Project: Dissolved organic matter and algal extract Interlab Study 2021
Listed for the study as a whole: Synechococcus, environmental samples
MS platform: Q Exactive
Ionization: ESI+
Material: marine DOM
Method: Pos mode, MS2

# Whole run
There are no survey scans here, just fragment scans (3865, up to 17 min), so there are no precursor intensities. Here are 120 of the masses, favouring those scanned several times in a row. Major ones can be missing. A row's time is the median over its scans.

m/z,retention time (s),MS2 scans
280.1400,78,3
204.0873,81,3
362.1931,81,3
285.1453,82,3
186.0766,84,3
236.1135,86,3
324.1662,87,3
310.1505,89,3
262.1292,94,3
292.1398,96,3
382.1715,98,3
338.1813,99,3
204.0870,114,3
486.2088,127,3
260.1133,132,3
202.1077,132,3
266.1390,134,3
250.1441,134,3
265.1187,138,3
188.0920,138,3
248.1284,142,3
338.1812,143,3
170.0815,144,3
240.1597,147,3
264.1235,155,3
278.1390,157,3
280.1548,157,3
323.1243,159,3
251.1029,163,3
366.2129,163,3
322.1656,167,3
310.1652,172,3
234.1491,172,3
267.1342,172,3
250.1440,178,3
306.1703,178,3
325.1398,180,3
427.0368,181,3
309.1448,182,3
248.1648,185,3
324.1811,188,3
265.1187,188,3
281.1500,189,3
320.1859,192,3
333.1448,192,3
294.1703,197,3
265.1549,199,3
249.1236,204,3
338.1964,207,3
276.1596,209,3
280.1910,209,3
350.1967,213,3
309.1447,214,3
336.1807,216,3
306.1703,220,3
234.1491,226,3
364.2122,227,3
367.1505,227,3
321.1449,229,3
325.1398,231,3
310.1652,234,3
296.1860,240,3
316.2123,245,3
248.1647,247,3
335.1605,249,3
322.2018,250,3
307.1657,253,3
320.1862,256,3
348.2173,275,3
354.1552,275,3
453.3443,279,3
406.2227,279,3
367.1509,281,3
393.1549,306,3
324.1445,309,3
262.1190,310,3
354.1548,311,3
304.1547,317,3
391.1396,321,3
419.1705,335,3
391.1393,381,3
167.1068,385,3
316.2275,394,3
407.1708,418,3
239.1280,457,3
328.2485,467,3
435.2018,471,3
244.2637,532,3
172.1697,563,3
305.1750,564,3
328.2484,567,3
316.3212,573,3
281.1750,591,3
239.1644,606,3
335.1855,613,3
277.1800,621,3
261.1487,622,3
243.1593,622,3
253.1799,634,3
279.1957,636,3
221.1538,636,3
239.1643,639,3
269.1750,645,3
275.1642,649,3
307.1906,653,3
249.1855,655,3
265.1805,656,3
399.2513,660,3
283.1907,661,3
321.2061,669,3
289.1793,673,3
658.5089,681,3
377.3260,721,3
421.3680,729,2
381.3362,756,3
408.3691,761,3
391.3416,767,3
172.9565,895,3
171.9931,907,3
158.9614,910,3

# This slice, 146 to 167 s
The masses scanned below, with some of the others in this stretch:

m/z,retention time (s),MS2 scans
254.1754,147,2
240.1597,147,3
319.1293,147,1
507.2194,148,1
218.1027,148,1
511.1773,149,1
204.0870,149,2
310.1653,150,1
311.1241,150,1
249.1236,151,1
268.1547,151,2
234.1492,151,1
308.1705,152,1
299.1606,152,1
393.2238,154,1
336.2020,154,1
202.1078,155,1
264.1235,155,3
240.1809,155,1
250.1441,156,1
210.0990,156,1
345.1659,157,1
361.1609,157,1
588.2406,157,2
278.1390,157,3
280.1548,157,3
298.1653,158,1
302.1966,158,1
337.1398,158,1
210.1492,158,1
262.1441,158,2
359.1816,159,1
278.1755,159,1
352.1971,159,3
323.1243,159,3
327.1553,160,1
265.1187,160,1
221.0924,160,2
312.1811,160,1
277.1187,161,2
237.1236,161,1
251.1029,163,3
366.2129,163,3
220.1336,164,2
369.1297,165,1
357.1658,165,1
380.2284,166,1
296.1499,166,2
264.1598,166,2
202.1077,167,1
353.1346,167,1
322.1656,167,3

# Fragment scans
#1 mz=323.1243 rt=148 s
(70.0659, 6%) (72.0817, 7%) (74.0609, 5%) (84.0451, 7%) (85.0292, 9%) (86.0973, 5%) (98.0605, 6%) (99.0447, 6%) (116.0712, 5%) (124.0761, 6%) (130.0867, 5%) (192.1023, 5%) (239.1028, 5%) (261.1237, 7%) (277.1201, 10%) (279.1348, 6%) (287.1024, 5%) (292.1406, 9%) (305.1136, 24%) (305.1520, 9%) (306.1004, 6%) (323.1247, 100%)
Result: The ion is C15H19N2O6+.
Peaks:
  323.1247 C15H19N2O6+ (precursor)
  305.1136 C15H17N2O5+
  287.1024 C15H15N2O4+
  279.1348 C14H19N2O4+
  277.1201 C14H17N2O4+
  261.1237 C14H17N2O3+
  239.1028 C11H15N2O4+
  192.1023 C11H14NO2+
  130.0867 C6H12NO2+
  124.0761 C7H10NO+
  116.0712 C5H10NO2+
  99.0447 C5H7O2+
  98.0605 C5H8NO+
  86.0973 C5H12N+
  85.0292 C4H5O2+
  84.0451 C4H6NO+
  74.0609 C3H8NO+
  72.0817 C4H10N+
  70.0659 C4H8N+
Candidates for C15H18N2O6 [M+H]+, with the chance of each:
  0.08 Dietziamide B, CC=C1NC(=O)C(C(C2=C(O)C(=CC)NC2=O)C(O)CO)=C1O
  0.04 O=C(O)C1=NC(C(=O)O)CC(C=CN2CCCCC2C(=O)O)=C1 (in silico)
  0.88 other

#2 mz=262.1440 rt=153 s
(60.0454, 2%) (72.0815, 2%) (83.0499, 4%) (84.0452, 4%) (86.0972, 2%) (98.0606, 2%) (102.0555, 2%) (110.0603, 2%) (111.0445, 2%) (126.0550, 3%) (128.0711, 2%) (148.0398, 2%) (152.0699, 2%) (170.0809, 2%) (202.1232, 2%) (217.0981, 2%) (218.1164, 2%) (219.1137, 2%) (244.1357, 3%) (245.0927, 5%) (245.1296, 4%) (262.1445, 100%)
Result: Ion formula probably C15H20NO3+.
Peaks:
  262.1445 C15H20NO3+ (precursor)
  202.1232 C13H16NO+
  170.0809 C8H12NO3+
  148.0398 C8H6NO2+
  128.0711 C6H10NO2+
  126.0550 C6H8NO2+
  111.0445 C6H7O2+
  110.0603 C6H8NO+
  102.0555 C4H8NO2+
  98.0606 C5H8NO+
  86.0972 C5H12N+
  84.0452 C4H6NO+
  83.0499 C5H7O+
  72.0815 C4H10N+
  60.0454 C2H6NO+

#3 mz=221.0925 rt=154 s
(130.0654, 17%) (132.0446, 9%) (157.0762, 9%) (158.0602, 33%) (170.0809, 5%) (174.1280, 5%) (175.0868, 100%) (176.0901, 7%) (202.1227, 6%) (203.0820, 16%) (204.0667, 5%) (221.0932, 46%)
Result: [M+H]+ of C11H12N2O3; best candidate, uncertain: Oxindolylalanine, NC(CC1C(=O)Nc2ccccc21)C(=O)O.
Peaks:
  221.0932 C11H13N2O3+ (precursor)
  204.0667 C11H10NO3+
  203.0820 C11H11N2O2+
  175.0868 C10H11N2O+
  158.0602 C10H8NO+
  157.0762 C10H9N2+
  132.0446 C8H6NO+
  130.0654 C9H8N+
Candidates for C11H12N2O3 [M+H]+, with the chance of each:
  0.61 Oxindolylalanine, NC(CC1C(=O)Nc2ccccc21)C(=O)O
  0.04 O=C(O)C1CC2c3ccccc3NOC2N1
  0.04 2-(3-amino-2-oxo-3,4-dihydro-1H-quinolin-4-yl)acetic acid, NC1C(=O)Nc2ccccc2C1CC(=O)O
  0.03 O=C(O)C1CC2(O)c3ccccc3NC2N1
  0.28 other

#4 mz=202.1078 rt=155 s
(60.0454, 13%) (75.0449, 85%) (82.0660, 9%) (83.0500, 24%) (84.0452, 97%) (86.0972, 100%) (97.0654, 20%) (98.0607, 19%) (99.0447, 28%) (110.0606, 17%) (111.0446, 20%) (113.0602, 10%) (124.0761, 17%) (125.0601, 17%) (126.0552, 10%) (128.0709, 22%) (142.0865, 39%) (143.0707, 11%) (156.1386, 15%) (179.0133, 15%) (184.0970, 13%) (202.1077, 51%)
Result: The ion is C9H16NO4+.
Peaks:
  202.1077 C9H16NO4+ (precursor)
  184.0970 C9H14NO3+
  143.0707 C7H11O3+
  142.0865 C7H12NO2+
  128.0709 C6H10NO2+
  126.0552 C6H8NO2+
  125.0601 C7H9O2+
  124.0761 C7H10NO+
  113.0602 C6H9O2+
  111.0446 C6H7O2+
  110.0606 C6H8NO+
  99.0447 C5H7O2+
  98.0607 C5H8NO+
  97.0654 C6H9O+
  86.0972 C5H12N+
  84.0452 C4H6NO+
  83.0500 C5H7O+
  82.0660 C5H8N+
  75.0449 C3H7O2+
  60.0454 C2H6NO+

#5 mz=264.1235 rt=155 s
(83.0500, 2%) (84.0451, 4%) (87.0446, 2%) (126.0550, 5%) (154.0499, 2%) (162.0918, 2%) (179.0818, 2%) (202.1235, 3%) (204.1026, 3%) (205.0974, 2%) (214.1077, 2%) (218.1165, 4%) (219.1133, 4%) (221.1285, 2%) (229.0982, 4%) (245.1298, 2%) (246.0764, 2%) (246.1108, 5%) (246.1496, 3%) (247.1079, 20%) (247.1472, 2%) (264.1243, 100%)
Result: C14H18NO4+; most likely C14H17NO4 as [M+H]+. No structure assigned.

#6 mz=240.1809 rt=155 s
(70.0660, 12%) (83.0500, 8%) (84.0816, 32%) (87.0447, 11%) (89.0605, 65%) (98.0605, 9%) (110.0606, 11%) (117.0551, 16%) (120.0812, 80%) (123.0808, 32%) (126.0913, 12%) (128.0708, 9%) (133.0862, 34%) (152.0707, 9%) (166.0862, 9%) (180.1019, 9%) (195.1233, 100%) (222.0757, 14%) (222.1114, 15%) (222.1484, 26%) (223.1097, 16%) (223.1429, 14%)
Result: Ion formula probably C10H26NO5+.
Peaks:
  195.1233 C8H19O5+
  117.0551 C5H9O3+
  89.0605 C4H9O2+
  87.0447 C4H7O2+
  83.0500 C5H7O+

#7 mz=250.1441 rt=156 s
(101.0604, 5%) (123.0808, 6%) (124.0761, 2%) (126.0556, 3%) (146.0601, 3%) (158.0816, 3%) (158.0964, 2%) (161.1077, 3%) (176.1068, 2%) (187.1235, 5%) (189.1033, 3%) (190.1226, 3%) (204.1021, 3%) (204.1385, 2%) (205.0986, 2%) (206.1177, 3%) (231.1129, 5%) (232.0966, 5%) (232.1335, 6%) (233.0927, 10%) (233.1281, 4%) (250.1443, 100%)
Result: The ion is C14H20NO3+.
Peaks:
  250.1443 C14H20NO3+ (precursor)
  232.1335 C14H18NO2+
  206.1177 C12H16NO2+
  204.1385 C13H18NO+
  204.1021 C12H14NO2+
  190.1226 C12H16NO+
  176.1068 C11H14NO+
  158.0964 C11H12N+
  158.0816 C7H12NO3+
  146.0601 C9H8NO+
  126.0556 C6H8NO2+
  124.0761 C7H10NO+
  101.0604 C5H9O2+

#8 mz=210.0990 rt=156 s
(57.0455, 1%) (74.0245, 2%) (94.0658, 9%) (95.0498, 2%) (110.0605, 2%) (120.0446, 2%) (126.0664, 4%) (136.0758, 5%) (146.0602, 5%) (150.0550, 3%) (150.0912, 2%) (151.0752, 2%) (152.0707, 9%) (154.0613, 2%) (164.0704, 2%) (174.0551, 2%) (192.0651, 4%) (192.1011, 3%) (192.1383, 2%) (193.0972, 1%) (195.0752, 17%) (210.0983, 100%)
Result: C8H12N5O2+; most likely C8H11N5O2 as [M+H]+. No structure assigned.
Peaks:
  210.0983 C8H12N5O2+ (precursor)
  195.0752 C7H9N5O2+•
  192.0651 C8H8N4O2+•
  174.0551 C8H6N4O+•
  164.0704 C7H8N4O+•
  154.0613 C6H8N3O2+
  151.0752 C7H9N3O+•
  150.0912 C7H10N4+•
  146.0602 C7H6N4+•
  126.0664 C5H8N3O+
  110.0605 C6H8NO+
  94.0658 C6H8N+
  74.0245 C2H4NO2+
  57.0455 C2H5N2+

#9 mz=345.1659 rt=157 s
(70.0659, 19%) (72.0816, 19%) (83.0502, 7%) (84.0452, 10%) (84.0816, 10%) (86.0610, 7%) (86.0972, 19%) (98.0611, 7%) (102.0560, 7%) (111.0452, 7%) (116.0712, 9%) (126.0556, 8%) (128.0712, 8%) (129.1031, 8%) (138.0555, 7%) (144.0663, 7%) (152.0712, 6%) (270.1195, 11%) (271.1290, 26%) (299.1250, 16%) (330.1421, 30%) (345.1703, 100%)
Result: Neutral losses: C2H6O to 299.1250. Fragments with one fitting formula: 144.0663 C6H10NO3+, 129.1031 C6H13N2O+, 126.0556 C6H8NO2+, 116.0712 C5H10NO2+, 111.0452 C6H7O2+, 102.0560 C4H8NO2+, 98.0611 C5H8NO+, 86.0972 C5H12N+, 86.0610 C4H8NO+, 84.0816 C5H10N+, 84.0452 C4H6NO+, 83.0502 C5H7O+, 72.0816 C4H10N+, 70.0659 C4H8N+. Possible markers: 86.0972 (leucine or isoleucine immonium), 84.0816 (lysine or pipecolate immonium), 84.0452 (glutamate or glutamine fragment). Ranked ion formulas (unconfirmed): C15H25N2O7+ 0.43.

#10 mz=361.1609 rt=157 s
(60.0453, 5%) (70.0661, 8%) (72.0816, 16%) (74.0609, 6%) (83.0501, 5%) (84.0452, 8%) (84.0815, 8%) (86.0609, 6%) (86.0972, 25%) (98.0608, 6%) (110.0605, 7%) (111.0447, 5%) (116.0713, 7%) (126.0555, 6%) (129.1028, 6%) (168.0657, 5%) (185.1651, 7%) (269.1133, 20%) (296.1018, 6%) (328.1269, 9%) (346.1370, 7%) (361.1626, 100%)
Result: C15H25N2O8+; most likely C15H24N2O8 as [M+H]+. No structure assigned. A better scan would help confirm this.
Peaks:
  361.1626 C15H25N2O8+ (precursor)
  346.1370 C14H22N2O8+•
  328.1269 C14H20N2O7+•
  296.1018 C13H16N2O6+•
  269.1133 C12H17N2O5+
  185.1651 C10H21N2O+
  168.0657 C8H10NO3+
  129.1028 C6H13N2O+
  126.0555 C6H8NO2+
  116.0713 C5H10NO2+
  111.0447 C6H7O2+
  110.0605 C6H8NO+
  98.0608 C5H8NO+
  86.0972 C5H12N+
  86.0609 C4H8NO+
  84.0815 C5H10N+
  84.0452 C4H6NO+
  83.0501 C5H7O+
  74.0609 C3H8NO+
  72.0816 C4H10N+
  70.0661 C4H8N+
  60.0453 C2H6NO+

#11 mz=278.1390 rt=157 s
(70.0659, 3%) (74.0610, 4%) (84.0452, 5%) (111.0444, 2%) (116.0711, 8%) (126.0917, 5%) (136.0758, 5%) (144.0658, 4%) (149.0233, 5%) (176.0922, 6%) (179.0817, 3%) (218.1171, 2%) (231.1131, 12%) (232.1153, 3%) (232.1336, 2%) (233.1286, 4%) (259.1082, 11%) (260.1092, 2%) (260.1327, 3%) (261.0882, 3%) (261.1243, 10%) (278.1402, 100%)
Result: C15H20NO4+; most likely C15H19NO4 as [M+H]+. No structure assigned.
Peaks:
  278.1402 C15H20NO4+ (precursor)
  232.1336 C14H18NO2+
  176.0922 C7H14NO4+
  149.0233 C8H5O3+
  144.0658 C6H10NO3+
  136.0758 C8H10NO+
  126.0917 C7H12NO+
  116.0711 C5H10NO2+
  111.0444 C6H7O2+
  84.0452 C4H6NO+
  74.0610 C3H8NO+
  70.0659 C4H8N+

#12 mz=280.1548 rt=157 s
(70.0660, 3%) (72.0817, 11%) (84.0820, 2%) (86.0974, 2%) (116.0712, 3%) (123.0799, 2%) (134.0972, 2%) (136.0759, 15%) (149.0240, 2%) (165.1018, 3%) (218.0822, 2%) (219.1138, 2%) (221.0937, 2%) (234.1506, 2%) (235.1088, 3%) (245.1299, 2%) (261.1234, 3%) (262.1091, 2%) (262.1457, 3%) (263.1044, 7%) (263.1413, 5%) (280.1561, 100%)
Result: The ion is C15H22NO4+.
Peaks:
  280.1561 C15H22NO4+ (precursor)
  262.1457 C15H20NO3+
  234.1506 C14H20NO2+
  218.0822 C12H12NO3+
  149.0240 C8H5O3+
  136.0759 C8H10NO+
  134.0972 C9H12N+
  116.0712 C5H10NO2+
  86.0974 C5H12N+
  84.0820 C5H10N+
  72.0817 C4H10N+
  70.0660 C4H8N+

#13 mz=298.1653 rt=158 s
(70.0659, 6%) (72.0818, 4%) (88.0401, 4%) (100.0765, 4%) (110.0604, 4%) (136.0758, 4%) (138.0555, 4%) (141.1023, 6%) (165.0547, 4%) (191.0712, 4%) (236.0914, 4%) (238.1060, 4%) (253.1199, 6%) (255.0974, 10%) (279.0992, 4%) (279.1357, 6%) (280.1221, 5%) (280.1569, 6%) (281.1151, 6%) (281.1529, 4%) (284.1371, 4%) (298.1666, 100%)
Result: Ion formula probably C15H24NO5+. Another ion of the same compound would help confirm this.
Peaks:
  298.1666 C15H24NO5+ (precursor)
  280.1569 C15H22NO4+
  236.0914 C12H14NO4+
  165.0547 C9H9O3+
  138.0555 C7H8NO2+
  136.0758 C8H10NO+
  110.0604 C6H8NO+
  100.0765 C5H10NO+
  88.0401 C3H6NO2+
  72.0818 C4H10N+
  70.0659 C4H8N+

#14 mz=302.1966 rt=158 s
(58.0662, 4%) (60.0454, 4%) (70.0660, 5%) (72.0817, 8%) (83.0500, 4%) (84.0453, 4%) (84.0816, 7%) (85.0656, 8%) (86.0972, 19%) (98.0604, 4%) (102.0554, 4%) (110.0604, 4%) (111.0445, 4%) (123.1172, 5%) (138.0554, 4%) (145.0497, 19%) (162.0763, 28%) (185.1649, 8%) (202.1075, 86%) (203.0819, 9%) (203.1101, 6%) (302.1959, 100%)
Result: Ion formula probably C15H28NO5+.
Peaks:
  302.1959 C15H28NO5+ (precursor)
  202.1075 C9H16NO4+
  162.0763 C6H12NO4+
  145.0497 C6H9O4+
  138.0554 C7H8NO2+
  123.1172 C9H15+
  111.0445 C6H7O2+
  110.0604 C6H8NO+
  102.0554 C4H8NO2+
  98.0604 C5H8NO+
  86.0972 C5H12N+
  85.0656 C5H9O+
  84.0816 C5H10N+
  84.0453 C4H6NO+
  83.0500 C5H7O+
  72.0817 C4H10N+
  70.0660 C4H8N+
  60.0454 C2H6NO+
  58.0662 C3H8N+
Candidates for C15H27NO5 [M+H]+, with the chance of each:
  0.20 CC1(C)CC(O)CC(C)(C)N1CCOC(=O)CCC(=O)O
  0.09 CC1(C)CC(O)CC(C)(C)N1C(CCCC(=O)O)C(=O)O (in silico)
  0.04 CC1(C)CC(O)CC(C)(C)N1CCOC(=O)CCOC=O
  0.67 other

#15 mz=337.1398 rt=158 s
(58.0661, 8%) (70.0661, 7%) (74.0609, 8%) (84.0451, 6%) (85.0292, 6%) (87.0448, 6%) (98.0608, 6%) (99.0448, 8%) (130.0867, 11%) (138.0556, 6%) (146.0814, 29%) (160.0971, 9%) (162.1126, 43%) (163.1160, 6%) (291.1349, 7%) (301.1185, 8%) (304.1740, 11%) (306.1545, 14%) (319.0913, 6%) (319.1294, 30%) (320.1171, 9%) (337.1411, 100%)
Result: The ion is C16H21N2O6+.
Peaks:
  337.1411 C16H21N2O6+ (precursor)
  319.1294 C16H19N2O5+
  301.1185 C16H17N2O4+
  291.1349 C15H19N2O4+
  162.1126 C7H16NO3+
  160.0971 C7H14NO3+
  146.0814 C6H12NO3+
  138.0556 C7H8NO2+
  130.0867 C6H12NO2+
  99.0448 C5H7O2+
  98.0608 C5H8NO+
  87.0448 C4H7O2+
  85.0292 C4H5O2+
  84.0451 C4H6NO+
  74.0609 C3H8NO+
  70.0661 C4H8N+
  58.0661 C3H8N+

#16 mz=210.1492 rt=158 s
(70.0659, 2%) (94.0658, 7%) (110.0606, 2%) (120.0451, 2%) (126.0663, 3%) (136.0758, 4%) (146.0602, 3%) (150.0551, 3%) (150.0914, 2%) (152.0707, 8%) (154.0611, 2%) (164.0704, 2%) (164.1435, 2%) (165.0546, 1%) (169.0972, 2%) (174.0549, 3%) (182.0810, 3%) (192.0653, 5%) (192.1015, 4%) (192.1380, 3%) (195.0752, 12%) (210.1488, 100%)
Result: C12H20NO2+; most likely C12H19NO2 as [M+H]+. No structure assigned.

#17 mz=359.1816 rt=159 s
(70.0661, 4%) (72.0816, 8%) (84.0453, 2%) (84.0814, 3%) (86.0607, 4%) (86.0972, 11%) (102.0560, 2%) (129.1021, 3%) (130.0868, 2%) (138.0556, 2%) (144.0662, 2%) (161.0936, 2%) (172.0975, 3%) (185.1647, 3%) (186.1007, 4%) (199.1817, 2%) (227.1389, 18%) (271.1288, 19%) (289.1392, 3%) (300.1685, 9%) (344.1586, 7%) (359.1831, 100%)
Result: C16H27N2O7+; most likely C16H26N2O7 as [M+H]+. No structure assigned.
Peaks:
  359.1831 C16H27N2O7+ (precursor)
  344.1586 C15H24N2O7+•
  300.1685 C14H24N2O5+•
  289.1392 C12H21N2O6+
  271.1288 C12H19N2O5+
  227.1389 C11H19N2O3+
  199.1817 C11H23N2O+
  185.1647 C10H21N2O+
  172.0975 C8H14NO3+
  161.0936 C6H13N2O3+
  144.0662 C6H10NO3+
  138.0556 C7H8NO2+
  130.0868 C6H12NO2+
  129.1021 C6H13N2O+
  102.0560 C4H8NO2+
  86.0972 C5H12N+
  86.0607 C4H8NO+
  84.0814 C5H10N+
  84.0453 C4H6NO+
  72.0816 C4H10N+
  70.0661 C4H8N+

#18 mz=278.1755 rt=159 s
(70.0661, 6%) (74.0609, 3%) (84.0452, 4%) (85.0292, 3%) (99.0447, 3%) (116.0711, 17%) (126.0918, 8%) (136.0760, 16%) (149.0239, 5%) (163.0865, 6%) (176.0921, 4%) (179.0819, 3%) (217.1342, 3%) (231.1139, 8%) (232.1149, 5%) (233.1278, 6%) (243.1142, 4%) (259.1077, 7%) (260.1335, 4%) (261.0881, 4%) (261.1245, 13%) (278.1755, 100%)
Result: C16H24NO3+; most likely C16H23NO3 as [M+H]+. No structure assigned.
Peaks:
  278.1755 C16H24NO3+ (precursor)
  149.0239 C8H5O3+
  136.0760 C8H10NO+
  126.0918 C7H12NO+
  116.0711 C5H10NO2+
  99.0447 C5H7O2+
  85.0292 C4H5O2+
  84.0452 C4H6NO+
  74.0609 C3H8NO+
  70.0661 C4H8N+

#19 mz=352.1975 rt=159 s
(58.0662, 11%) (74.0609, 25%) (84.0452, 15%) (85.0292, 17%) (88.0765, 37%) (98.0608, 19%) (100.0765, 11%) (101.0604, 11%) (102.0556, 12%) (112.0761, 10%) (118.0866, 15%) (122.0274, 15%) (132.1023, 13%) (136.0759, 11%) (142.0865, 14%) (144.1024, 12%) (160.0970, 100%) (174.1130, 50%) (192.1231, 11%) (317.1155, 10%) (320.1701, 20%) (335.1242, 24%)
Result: C15H30NO8+; most likely C15H29NO8 as [M+H]+. No structure assigned. Class: Organooxygen compounds.
Peaks:
  320.1701 C14H26NO7+
  192.1231 C8H18NO4+
  174.1130 C8H16NO3+
  160.0970 C7H14NO3+
  144.1024 C7H14NO2+
  142.0865 C7H12NO2+
  136.0759 C8H10NO+
  132.1023 C6H14NO2+
  118.0866 C5H12NO2+
  112.0761 C6H10NO+
  102.0556 C4H8NO2+
  101.0604 C5H9O2+
  100.0765 C5H10NO+
  98.0608 C5H8NO+
  88.0765 C4H10NO+
  85.0292 C4H5O2+
  84.0452 C4H6NO+
  74.0609 C3H8NO+
  58.0662 C3H8N+

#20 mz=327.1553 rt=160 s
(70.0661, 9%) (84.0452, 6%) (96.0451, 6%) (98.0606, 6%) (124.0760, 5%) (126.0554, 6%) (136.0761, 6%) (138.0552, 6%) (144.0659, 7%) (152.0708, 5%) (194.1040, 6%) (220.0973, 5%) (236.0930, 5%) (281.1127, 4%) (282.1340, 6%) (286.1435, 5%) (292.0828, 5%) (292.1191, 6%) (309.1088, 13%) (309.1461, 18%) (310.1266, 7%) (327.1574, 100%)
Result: C15H23N2O6+; most likely C15H22N2O6 as [M+H]+. No structure assigned.
Peaks:
  327.1574 C15H23N2O6+ (precursor)
  309.1461 C15H21N2O5+
  292.1191 C15H18NO5+
  286.1435 C14H22O6+•
  282.1340 C14H20NO5+
  281.1127 C13H17N2O5+
  236.0930 C12H14NO4+
  220.0973 C12H14NO3+
  194.1040 C7H16NO5+
  152.0708 C8H10NO2+
  144.0659 C6H10NO3+
  138.0552 C7H8NO2+
  136.0761 C8H10NO+
  126.0554 C6H8NO2+
  124.0760 C7H10NO+
  98.0606 C5H8NO+
  96.0451 C5H6NO+
  84.0452 C4H6NO+
  70.0661 C4H8N+

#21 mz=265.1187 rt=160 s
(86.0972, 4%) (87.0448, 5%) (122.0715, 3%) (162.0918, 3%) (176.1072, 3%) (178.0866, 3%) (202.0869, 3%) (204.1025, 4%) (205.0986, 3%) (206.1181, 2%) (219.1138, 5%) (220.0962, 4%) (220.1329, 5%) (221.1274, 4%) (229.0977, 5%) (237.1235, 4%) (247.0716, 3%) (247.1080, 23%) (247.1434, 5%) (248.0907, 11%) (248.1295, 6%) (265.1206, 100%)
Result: The ion is C13H17N2O4+.
Peaks:
  265.1206 C13H17N2O4+ (precursor)
  247.1080 C13H15N2O3+
  237.1235 C12H17N2O3+
  229.0977 C13H13N2O2+
  219.1138 C12H15N2O2+
  206.1181 C12H16NO2+
  205.0986 C11H13N2O2+
  204.1025 C12H14NO2+
  202.0869 C12H12NO2+
  178.0866 C10H12NO2+
  176.1072 C11H14NO+
  162.0918 C10H12NO+
  87.0448 C4H7O2+
  86.0972 C5H12N+
Candidates for C13H16N2O4 [M+H]+, with the chance of each:
  0.17 COc1ccc(C2=NNC(=O)CC2CO)cc1OC
  0.83 other

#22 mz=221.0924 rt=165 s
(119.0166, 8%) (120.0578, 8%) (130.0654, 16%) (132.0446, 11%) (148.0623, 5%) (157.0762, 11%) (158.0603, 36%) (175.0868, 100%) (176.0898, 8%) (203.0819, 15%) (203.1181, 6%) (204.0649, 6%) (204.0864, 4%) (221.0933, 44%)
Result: The ion is C11H13N2O3+.
Peaks:
  221.0933 C11H13N2O3+ (precursor)
  203.0819 C11H11N2O2+
  175.0868 C10H11N2O+
  158.0603 C10H8NO+
  157.0762 C10H9N2+
  132.0446 C8H6NO+
  130.0654 C9H8N+

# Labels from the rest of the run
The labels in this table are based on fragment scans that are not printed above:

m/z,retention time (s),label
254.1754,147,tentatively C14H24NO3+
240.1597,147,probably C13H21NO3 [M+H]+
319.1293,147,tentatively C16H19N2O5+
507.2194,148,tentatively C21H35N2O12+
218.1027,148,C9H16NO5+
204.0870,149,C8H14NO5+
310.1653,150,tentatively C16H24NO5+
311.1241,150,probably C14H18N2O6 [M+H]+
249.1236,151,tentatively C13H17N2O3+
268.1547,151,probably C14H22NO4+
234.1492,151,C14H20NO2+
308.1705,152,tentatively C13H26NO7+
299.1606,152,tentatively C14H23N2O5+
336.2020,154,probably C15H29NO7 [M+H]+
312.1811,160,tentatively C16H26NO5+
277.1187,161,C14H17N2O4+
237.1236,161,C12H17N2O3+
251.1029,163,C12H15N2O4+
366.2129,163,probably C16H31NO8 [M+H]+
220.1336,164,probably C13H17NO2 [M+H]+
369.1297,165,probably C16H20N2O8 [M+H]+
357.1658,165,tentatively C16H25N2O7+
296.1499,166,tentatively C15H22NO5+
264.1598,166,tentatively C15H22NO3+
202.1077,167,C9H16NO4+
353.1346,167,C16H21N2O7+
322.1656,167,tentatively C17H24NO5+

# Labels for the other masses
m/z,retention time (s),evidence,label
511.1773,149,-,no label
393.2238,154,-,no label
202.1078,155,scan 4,C9H16NO4+
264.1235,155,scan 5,probably C14H17NO4 [M+H]+
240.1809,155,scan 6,"tentatively C10H26NO5+, in a PEG-type series, so probably a contaminant"
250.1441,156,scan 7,C14H20NO3+
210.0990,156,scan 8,probably C8H11N5O2 [M+H]+
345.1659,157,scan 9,no label
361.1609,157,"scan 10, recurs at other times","probably C15H24N2O8 [M+H]+ (perhaps background, or a peak's tail)"
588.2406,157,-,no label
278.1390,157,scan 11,probably C15H19NO4 [M+H]+
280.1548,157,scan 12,C15H22NO4+
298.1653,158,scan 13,tentatively C15H24NO5+
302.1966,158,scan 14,tentatively C15H28NO5+
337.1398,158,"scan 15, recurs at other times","C16H21N2O6+ (perhaps background, or a peak's tail)"
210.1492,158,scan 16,probably C12H19NO2 [M+H]+
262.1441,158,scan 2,tentatively C15H20NO3+
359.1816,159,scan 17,probably C16H26N2O7 [M+H]+
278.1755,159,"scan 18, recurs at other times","probably C16H23NO3 [M+H]+ (perhaps background, or a peak's tail)"
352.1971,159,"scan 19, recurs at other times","probably C15H29NO8 [M+H]+ (perhaps background, or a peak's tail)"
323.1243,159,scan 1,C15H19N2O6+
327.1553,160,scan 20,probably C15H22N2O6 [M+H]+
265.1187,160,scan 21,C13H17N2O4+
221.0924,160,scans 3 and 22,"tentatively Oxindolylalanine, C11H12N2O3 [M+H]+"
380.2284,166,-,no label